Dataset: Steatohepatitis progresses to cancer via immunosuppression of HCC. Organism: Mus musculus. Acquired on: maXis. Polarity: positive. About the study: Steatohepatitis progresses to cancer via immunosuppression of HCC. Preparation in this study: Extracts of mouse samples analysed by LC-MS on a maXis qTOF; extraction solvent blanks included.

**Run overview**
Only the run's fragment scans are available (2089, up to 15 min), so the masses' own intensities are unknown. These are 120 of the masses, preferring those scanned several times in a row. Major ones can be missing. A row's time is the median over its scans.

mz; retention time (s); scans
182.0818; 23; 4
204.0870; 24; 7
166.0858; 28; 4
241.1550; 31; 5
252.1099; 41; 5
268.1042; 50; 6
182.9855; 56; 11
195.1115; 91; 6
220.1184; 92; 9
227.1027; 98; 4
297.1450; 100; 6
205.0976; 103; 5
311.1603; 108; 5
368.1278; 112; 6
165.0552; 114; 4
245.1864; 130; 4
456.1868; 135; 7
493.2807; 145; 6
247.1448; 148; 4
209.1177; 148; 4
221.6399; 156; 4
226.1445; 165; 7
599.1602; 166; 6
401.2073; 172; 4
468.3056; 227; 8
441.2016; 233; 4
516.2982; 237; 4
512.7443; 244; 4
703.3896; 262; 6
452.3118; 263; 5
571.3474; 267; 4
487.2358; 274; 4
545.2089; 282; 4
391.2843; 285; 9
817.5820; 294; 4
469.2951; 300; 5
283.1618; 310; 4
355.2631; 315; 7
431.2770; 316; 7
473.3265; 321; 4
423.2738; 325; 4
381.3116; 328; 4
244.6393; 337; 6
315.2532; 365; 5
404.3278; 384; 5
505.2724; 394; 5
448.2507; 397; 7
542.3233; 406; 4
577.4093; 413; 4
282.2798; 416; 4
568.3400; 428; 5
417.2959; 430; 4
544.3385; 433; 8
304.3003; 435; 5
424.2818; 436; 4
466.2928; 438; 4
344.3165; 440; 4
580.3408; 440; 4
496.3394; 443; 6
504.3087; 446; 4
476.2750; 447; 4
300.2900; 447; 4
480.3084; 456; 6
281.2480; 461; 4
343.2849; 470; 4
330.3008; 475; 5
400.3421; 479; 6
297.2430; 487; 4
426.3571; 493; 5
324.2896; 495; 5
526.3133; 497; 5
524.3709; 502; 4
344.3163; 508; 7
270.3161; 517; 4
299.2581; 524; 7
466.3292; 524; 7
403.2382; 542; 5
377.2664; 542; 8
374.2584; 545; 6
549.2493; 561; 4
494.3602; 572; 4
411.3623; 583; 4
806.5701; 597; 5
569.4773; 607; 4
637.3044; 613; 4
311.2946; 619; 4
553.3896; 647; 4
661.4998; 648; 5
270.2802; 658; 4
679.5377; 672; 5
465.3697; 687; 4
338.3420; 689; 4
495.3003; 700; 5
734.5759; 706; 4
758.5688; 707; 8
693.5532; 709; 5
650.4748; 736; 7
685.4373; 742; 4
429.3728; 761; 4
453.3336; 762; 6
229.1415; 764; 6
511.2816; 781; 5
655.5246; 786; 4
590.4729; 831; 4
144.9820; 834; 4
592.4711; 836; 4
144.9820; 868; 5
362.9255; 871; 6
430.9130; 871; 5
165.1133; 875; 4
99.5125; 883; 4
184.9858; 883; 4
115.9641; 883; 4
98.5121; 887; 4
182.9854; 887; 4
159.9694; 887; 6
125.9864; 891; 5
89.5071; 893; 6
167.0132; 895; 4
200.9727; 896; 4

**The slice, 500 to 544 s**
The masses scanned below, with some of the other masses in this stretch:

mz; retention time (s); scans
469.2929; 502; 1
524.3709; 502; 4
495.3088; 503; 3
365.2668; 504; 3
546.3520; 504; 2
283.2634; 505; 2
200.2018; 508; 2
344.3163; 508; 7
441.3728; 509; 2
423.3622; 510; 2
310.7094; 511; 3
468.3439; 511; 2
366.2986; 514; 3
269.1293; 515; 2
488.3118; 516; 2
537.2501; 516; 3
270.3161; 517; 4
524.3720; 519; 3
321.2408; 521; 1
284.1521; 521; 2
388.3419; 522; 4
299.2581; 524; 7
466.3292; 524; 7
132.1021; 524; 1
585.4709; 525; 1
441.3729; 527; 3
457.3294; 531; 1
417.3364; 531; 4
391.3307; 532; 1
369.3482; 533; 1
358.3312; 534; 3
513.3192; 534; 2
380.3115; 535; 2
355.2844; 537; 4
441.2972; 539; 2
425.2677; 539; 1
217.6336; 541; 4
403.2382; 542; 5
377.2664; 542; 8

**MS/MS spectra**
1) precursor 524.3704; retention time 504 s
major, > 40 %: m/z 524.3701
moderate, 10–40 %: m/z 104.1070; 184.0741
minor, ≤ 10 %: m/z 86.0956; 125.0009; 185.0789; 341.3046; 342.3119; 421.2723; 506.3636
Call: Level 3: LPC 18:0 | C26H54NO7P | [M+H]+.
Peak assignments: 104.1070 C5H14NO+ | 125.0009 C2H6O4P+ | 341.3046 C21H41O3+ (C5H14NO4P lost) | 506.3636 C26H53NO6P+ (H2O lost) | 524.3701 C26H55NO7P+ (precursor)

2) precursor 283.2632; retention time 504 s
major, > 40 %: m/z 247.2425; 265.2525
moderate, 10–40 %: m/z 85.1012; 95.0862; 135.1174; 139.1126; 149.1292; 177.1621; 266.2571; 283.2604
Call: The ion is C18H35O2+.
Peak assignments: 85.1012 C6H13+ (C12H22O2 lost) | 95.0862 C7H11+ (C11H24O2 lost) | 135.1174 C10H15+ | 139.1126 C9H15O+ (C9H20O lost) | 247.2425 C18H31+ (2 H2O lost) | 265.2525 C18H33O+ (H2O lost) | 283.2604 C18H35O2+ (precursor)

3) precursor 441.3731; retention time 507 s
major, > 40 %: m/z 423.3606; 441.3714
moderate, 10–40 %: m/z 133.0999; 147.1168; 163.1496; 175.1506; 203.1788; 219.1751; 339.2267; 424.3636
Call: The ion is C30H49O2+.
Peak assignments: 133.0999 C10H13+ | 147.1168 C11H15+ | 163.1496 C12H19+ | 203.1788 C15H23+ | 219.1751 C15H23O+ | 423.3606 C30H47O+ (H2O lost) | 441.3714 C30H49O2+ (precursor)

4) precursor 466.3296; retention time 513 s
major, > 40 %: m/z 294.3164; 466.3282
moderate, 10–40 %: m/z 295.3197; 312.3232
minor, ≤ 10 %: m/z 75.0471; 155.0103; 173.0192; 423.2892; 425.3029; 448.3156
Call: C23H49NO6P+; most likely C23H48NO6P as [M+H]+. No structure assigned.
Peak assignments: 155.0103 C3H8O5P+ | 173.0192 C3H10O6P+ | 294.3164 C20H40N+ (C3H9O6P lost) | 312.3232 C20H42NO+ (C3H7O5P lost) | 423.2892 C21H44O6P+ (C2H5N lost) | 425.3029 C21H46O6P+ (C2H3N lost) | 448.3156 C23H47NO5P+ (H2O lost) | 466.3282 C23H49NO6P+ (precursor)
Possible structures for C23H48NO6P [M+H]+ (probability): 0.09 CCCCCCCCC=CCCCCCCCCNCCOP(=O)(O)OCC(O)CO (in silico) | 0.91 none of these

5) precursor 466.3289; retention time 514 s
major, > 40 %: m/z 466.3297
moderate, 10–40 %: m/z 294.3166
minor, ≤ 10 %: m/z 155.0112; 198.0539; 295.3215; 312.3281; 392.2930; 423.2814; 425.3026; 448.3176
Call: C23H49NO6P+; most likely C23H48NO6P as [M+H]+. No structure assigned.
Peak assignments: 294.3166 C20H40N+ (C3H9O6P lost) | 312.3281 C20H42NO+ (C3H7O5P lost) | 392.2930 C20H43NO4P+ (C3H6O2 lost) | 425.3026 C21H46O6P+ (C2H3N lost) | 448.3176 C23H47NO5P+ (H2O lost) | 466.3297 C23H49NO6P+ (precursor)
Possible structures for C23H48NO6P [M+H]+ (probability): 0.09 CCCCCCCCC=CCCCCCCCCNCCOP(=O)(O)OCC(O)CO (in silico) | 0.91 none of these

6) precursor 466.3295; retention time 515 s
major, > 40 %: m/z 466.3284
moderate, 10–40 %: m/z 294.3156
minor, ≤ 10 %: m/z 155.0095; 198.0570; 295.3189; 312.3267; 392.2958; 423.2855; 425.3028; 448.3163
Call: C23H49NO6P+; most likely C23H48NO6P as [M+H]+. No structure assigned.
Peak assignments: 155.0095 C3H8O5P+ | 294.3156 C20H40N+ (C3H9O6P lost) | 312.3267 C20H42NO+ (C3H7O5P lost) | 392.2958 C20H43NO4P+ (C3H6O2 lost) | 423.2855 C21H44O6P+ (C2H5N lost) | 425.3028 C21H46O6P+ (C2H3N lost) | 448.3163 C23H47NO5P+ (H2O lost) | 466.3284 C23H49NO6P+ (precursor)
Possible structures for C23H48NO6P [M+H]+ (probability): 0.09 CCCCCCCCC=CCCCCCCCCNCCOP(=O)(O)OCC(O)CO (in silico) | 0.91 none of these

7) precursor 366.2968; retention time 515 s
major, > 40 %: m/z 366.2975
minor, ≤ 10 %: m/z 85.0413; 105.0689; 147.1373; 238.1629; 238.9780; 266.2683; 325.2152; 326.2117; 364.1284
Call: The ion is C20H41NNaO3+. This ion alone may not settle the call.

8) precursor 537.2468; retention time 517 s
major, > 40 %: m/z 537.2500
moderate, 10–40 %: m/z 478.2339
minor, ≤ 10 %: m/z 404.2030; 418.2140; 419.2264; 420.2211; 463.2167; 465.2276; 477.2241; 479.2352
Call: Tentative composition C29H38NaO8+.

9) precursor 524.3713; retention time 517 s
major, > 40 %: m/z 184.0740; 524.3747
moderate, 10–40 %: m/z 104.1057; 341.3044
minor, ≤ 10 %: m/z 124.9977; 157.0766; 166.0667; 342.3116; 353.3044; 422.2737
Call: [M+H]+ of LPC 18:0, C26H54NO7P (rule-based lipid annotation). Branching and the place of the chain on the backbone are not determined.
Peak assignments: 104.1057 C5H14NO+ | 166.0667 C12H8N+ | 341.3044 C21H41O3+ (C5H14NO4P lost) | 353.3044 C22H41O3+ | 524.3747 C26H55NO7P+ (precursor)

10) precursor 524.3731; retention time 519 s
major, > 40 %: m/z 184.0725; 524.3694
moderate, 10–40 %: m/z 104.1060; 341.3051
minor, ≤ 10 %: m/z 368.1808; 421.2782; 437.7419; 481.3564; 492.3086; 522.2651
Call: LPC 18:0, C26H54NO7P, [M+H]+; lysophosphatidylcholine by its class-specific fragments.
Peak assignments: 104.1060 C5H14NO+ | 184.0725 C5H15NO4P+ | 341.3051 C21H41O3+ (C5H14NO4P lost) | 368.1808 C15H31NO7P+ (C11H24 lost) | 524.3694 C26H55NO7P+ (precursor)

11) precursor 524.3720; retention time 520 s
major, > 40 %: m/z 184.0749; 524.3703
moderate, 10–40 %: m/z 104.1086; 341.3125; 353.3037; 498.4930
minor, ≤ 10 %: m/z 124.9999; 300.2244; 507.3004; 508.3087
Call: The ion is C26H55NO7P+. Class: Glycerophospholipids.
Peak assignments: 104.1086 C5H14NO+ | 124.9999 C2H6O4P+ | 353.3037 C22H41O3+ | 524.3703 C26H55NO7P+ (precursor)

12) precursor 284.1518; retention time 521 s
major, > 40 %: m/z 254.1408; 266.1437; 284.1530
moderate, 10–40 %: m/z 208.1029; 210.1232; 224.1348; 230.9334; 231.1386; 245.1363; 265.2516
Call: Losses from the precursor: CH2O to 254.1408. No formula scored well. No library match.

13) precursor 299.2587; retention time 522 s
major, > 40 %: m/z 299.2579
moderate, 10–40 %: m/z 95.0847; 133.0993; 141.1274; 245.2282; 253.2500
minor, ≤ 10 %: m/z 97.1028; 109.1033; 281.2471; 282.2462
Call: The ion is C18H35O3+.
Peak assignments: 95.0847 C7H11+ | 97.1028 C7H13+ | 133.0993 C10H13+ | 141.1274 C9H17O+ (C9H18O2 lost) | 245.2282 C18H29+ (3 H2O lost) | 253.2500 C17H33O+ (CH2O2 lost) | 281.2471 C18H33O2+ (H2O lost) | 299.2579 C18H35O3+ (precursor)

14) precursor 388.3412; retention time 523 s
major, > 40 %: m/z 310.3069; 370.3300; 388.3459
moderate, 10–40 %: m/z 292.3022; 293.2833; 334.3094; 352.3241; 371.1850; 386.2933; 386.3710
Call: The ion is C22H46NO4+.
Peak assignments: 292.3022 C20H38N+ | 293.2833 C20H37O+ | 310.3069 C20H40NO+ (C2H6O3 lost) | 334.3094 C22H40NO+ (3 H2O lost) | 352.3241 C22H42NO2+ (2 H2O lost) | 370.3300 C22H44NO3+ (H2O lost) | 388.3459 C22H46NO4+ (precursor)

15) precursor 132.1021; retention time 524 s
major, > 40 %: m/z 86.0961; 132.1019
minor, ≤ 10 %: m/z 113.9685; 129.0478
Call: C6H14NO2+; most likely C6H13NO2 as [M+H]+. No structure assigned.
Peak assignments: 86.0961 C5H12N+ (CH2O2 lost) | 132.1019 C6H14NO2+ (precursor)

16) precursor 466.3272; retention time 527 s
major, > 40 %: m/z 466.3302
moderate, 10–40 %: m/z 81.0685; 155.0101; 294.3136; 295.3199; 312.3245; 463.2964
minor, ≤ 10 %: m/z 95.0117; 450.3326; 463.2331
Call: A weak lead: LPE O-18:1, C23H48NO6P, [M+H]+. A better scan would help confirm this.
Peak assignments: 81.0685 C6H9+ | 95.0117 C5H3O2+ | 155.0101 C3H8O5P+ | 294.3136 C20H40N+ (C3H9O6P lost) | 312.3245 C20H42NO+ (C3H7O5P lost) | 466.3302 C23H49NO6P+ (precursor)

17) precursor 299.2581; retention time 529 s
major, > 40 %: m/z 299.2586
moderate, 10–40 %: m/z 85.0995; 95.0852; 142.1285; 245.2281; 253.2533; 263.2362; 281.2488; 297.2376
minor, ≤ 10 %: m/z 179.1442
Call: The ion is C18H35O3+.
Peak assignments: 85.0995 C6H13+ | 95.0852 C7H11+ | 245.2281 C18H29+ (3 H2O lost) | 253.2533 C17H33O+ (CH2O2 lost) | 263.2362 C18H31O+ (2 H2O lost) | 281.2488 C18H33O2+ (H2O lost) | 299.2586 C18H35O3+ (precursor)

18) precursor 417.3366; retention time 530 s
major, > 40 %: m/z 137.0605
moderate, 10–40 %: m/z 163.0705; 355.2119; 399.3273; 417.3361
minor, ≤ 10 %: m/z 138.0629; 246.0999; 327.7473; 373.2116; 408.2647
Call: The ion is C27H45O3+.
Peak assignments: 137.0605 C8H9O2+ | 399.3273 C27H43O2+ (H2O lost) | 417.3361 C27H45O3+ (precursor)

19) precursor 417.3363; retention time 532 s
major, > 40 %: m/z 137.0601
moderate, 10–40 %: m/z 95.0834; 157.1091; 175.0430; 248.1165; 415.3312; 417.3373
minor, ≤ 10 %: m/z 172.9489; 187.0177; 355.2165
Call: Tentative composition C27H45O3+.
Peak assignments: 137.0601 C8H9O2+

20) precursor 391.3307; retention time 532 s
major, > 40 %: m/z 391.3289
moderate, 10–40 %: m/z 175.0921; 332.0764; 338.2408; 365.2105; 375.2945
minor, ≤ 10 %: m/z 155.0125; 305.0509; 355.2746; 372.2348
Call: Tentative composition C27H44Na+. This ion alone may not settle the call.

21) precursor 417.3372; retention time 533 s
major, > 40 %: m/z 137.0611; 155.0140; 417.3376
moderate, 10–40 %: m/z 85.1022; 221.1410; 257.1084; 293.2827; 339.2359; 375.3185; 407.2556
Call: Tentative composition C27H45O3+.

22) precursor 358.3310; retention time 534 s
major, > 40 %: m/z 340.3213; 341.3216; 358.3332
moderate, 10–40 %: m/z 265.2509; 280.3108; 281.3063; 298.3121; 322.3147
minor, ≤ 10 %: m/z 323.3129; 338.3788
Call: Tentative composition C21H44NO3+.
Peak assignments: 265.2509 C18H33O+ | 298.3121 C19H40NO+ (C2H4O2 lost) | 340.3213 C21H42NO2+ (H2O lost) | 358.3332 C21H44NO3+ (precursor)

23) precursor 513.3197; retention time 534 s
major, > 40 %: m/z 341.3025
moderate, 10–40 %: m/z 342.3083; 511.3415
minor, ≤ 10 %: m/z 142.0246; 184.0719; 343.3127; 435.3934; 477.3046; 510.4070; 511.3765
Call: A weak lead: LPG 18:0, C24H49O9P, [M+H]+.
Peak assignments: 341.3025 C21H41O3+ (C3H9O6P lost)

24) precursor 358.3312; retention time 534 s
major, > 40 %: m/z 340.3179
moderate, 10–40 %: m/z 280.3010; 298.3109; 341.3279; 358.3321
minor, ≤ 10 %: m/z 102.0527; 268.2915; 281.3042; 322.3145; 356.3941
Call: C21H44NO3+; most likely C21H43NO3 as [M+H]+. No structure assigned.
Peak assignments: 280.3010 C19H38N+ (C2H6O3 lost) | 298.3109 C19H40NO+ (C2H4O2 lost) | 340.3179 C21H42NO2+ (H2O lost) | 358.3321 C21H44NO3+ (precursor)

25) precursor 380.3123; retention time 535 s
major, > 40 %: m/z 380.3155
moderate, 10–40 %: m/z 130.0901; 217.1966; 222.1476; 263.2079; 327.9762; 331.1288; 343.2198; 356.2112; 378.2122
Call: Appears at about the same time as scan 24, and together they fit one molecule, C21H43NO3, as [M+H]+ there and [M+Na]+ here. That would make the ion C21H43NNaO3+.

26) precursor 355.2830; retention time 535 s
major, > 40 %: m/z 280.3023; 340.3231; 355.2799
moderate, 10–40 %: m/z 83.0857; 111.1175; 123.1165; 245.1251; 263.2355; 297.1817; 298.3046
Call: The ion is C21H39O4+. A better scan would help confirm this. Some main peaks are unassigned, so the spectrum may be mixed.

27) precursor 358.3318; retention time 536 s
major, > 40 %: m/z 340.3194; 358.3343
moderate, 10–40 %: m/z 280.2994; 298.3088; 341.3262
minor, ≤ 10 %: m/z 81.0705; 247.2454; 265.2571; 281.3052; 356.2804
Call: C21H44NO3+; most likely C21H43NO3 as [M+H]+. No structure assigned.
Peak assignments: 81.0705 C6H9+ | 280.2994 C19H38N+ (C2H6O3 lost) | 298.3088 C19H40NO+ (C2H4O2 lost) | 340.3194 C21H42NO2+ (H2O lost) | 358.3343 C21H44NO3+ (precursor)

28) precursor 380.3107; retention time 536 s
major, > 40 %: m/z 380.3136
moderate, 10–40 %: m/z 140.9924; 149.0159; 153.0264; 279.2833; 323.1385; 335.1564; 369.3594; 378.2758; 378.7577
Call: Comes out with scan 24, and the two masses fit one molecule, C21H43NO3, as [M+H]+ there and [M+Na]+ here. The ion is then C21H43NNaO3+.

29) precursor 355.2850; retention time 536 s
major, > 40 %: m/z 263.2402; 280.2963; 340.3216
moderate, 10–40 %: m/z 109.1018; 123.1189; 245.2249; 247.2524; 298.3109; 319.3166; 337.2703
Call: Tentative composition C21H39O4+. Some main peaks are unassigned, so the spectrum may be mixed.

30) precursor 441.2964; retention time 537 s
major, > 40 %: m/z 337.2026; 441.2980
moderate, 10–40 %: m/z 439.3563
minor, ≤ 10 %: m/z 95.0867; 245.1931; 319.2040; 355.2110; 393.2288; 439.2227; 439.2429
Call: Tentative composition C21H46O7P+. A better scan would help confirm this.

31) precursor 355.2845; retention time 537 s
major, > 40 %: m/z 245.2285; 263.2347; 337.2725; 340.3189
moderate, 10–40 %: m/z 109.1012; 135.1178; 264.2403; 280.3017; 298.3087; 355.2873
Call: The ion is C21H39O4+.

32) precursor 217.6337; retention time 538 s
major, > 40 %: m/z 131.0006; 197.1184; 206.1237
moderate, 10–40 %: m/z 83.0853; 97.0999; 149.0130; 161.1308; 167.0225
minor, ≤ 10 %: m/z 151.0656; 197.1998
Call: No formula scored well. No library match.

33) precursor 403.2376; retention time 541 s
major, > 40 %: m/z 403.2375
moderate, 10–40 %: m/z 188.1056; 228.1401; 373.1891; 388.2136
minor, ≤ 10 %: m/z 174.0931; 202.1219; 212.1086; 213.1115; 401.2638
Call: Possibly a dimer of the ion at 202.1219. No formula scored well. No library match.

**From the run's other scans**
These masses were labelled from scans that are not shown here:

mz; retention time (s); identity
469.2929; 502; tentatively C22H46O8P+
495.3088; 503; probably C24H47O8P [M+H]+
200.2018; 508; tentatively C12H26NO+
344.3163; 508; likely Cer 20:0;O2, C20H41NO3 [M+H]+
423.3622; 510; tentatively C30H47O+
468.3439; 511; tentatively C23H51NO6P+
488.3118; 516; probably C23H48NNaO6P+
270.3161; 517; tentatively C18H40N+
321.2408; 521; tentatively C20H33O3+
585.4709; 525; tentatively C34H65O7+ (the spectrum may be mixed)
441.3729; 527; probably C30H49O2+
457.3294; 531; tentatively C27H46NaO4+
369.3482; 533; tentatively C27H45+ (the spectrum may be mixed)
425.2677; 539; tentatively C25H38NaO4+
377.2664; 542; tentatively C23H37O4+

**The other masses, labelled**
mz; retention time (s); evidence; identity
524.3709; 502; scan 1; LPC 18:0, C26H54NO7P [M+H]+
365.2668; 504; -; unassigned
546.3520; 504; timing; probably [M+Na]+ of the molecule that gives 524.3709 (LPC 18:0)
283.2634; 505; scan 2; C18H35O2+
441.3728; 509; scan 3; C30H49O2+
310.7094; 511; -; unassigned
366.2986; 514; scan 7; probably C20H41NNaO3+
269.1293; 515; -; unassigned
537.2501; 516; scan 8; tentatively C29H38NaO8+
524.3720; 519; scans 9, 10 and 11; LPC 18:0, C26H54NO7P [M+H]+
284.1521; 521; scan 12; unassigned
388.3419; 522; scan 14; C22H46NO4+
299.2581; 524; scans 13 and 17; C18H35O3+
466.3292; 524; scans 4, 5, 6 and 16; tentatively LPE O-18:1, C23H48NO6P [M+H]+
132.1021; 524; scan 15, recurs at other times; probably C6H13NO2 [M+H]+ (perhaps background, or a peak's tail)
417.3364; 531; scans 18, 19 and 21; C27H45O3+
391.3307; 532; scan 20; tentatively C27H44Na+
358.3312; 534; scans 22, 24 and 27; probably C21H43NO3 [M+H]+
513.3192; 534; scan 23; tentatively LPG 18:0, C24H49O9P [M+H]+
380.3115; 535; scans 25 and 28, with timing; probably [M+Na]+ of the molecule that gives 358.3312 (C21H43NO3)
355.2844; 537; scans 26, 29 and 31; probably C21H39O4+ (the spectrum may be mixed)
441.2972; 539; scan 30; tentatively C21H46O7P+
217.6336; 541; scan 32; unassigned
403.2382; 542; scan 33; unassigned

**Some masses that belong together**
- At 502 s, 2 masses probably come from one molecule, LPC 18:0 (C26H54NO7P): 524.3709 [M+H]+ and 546.3520 [M+Na]+.
- At 534 s, 2 masses probably come from one molecule, C21H43NO3: 358.3312 [M+H]+ and 380.3115 [M+Na]+.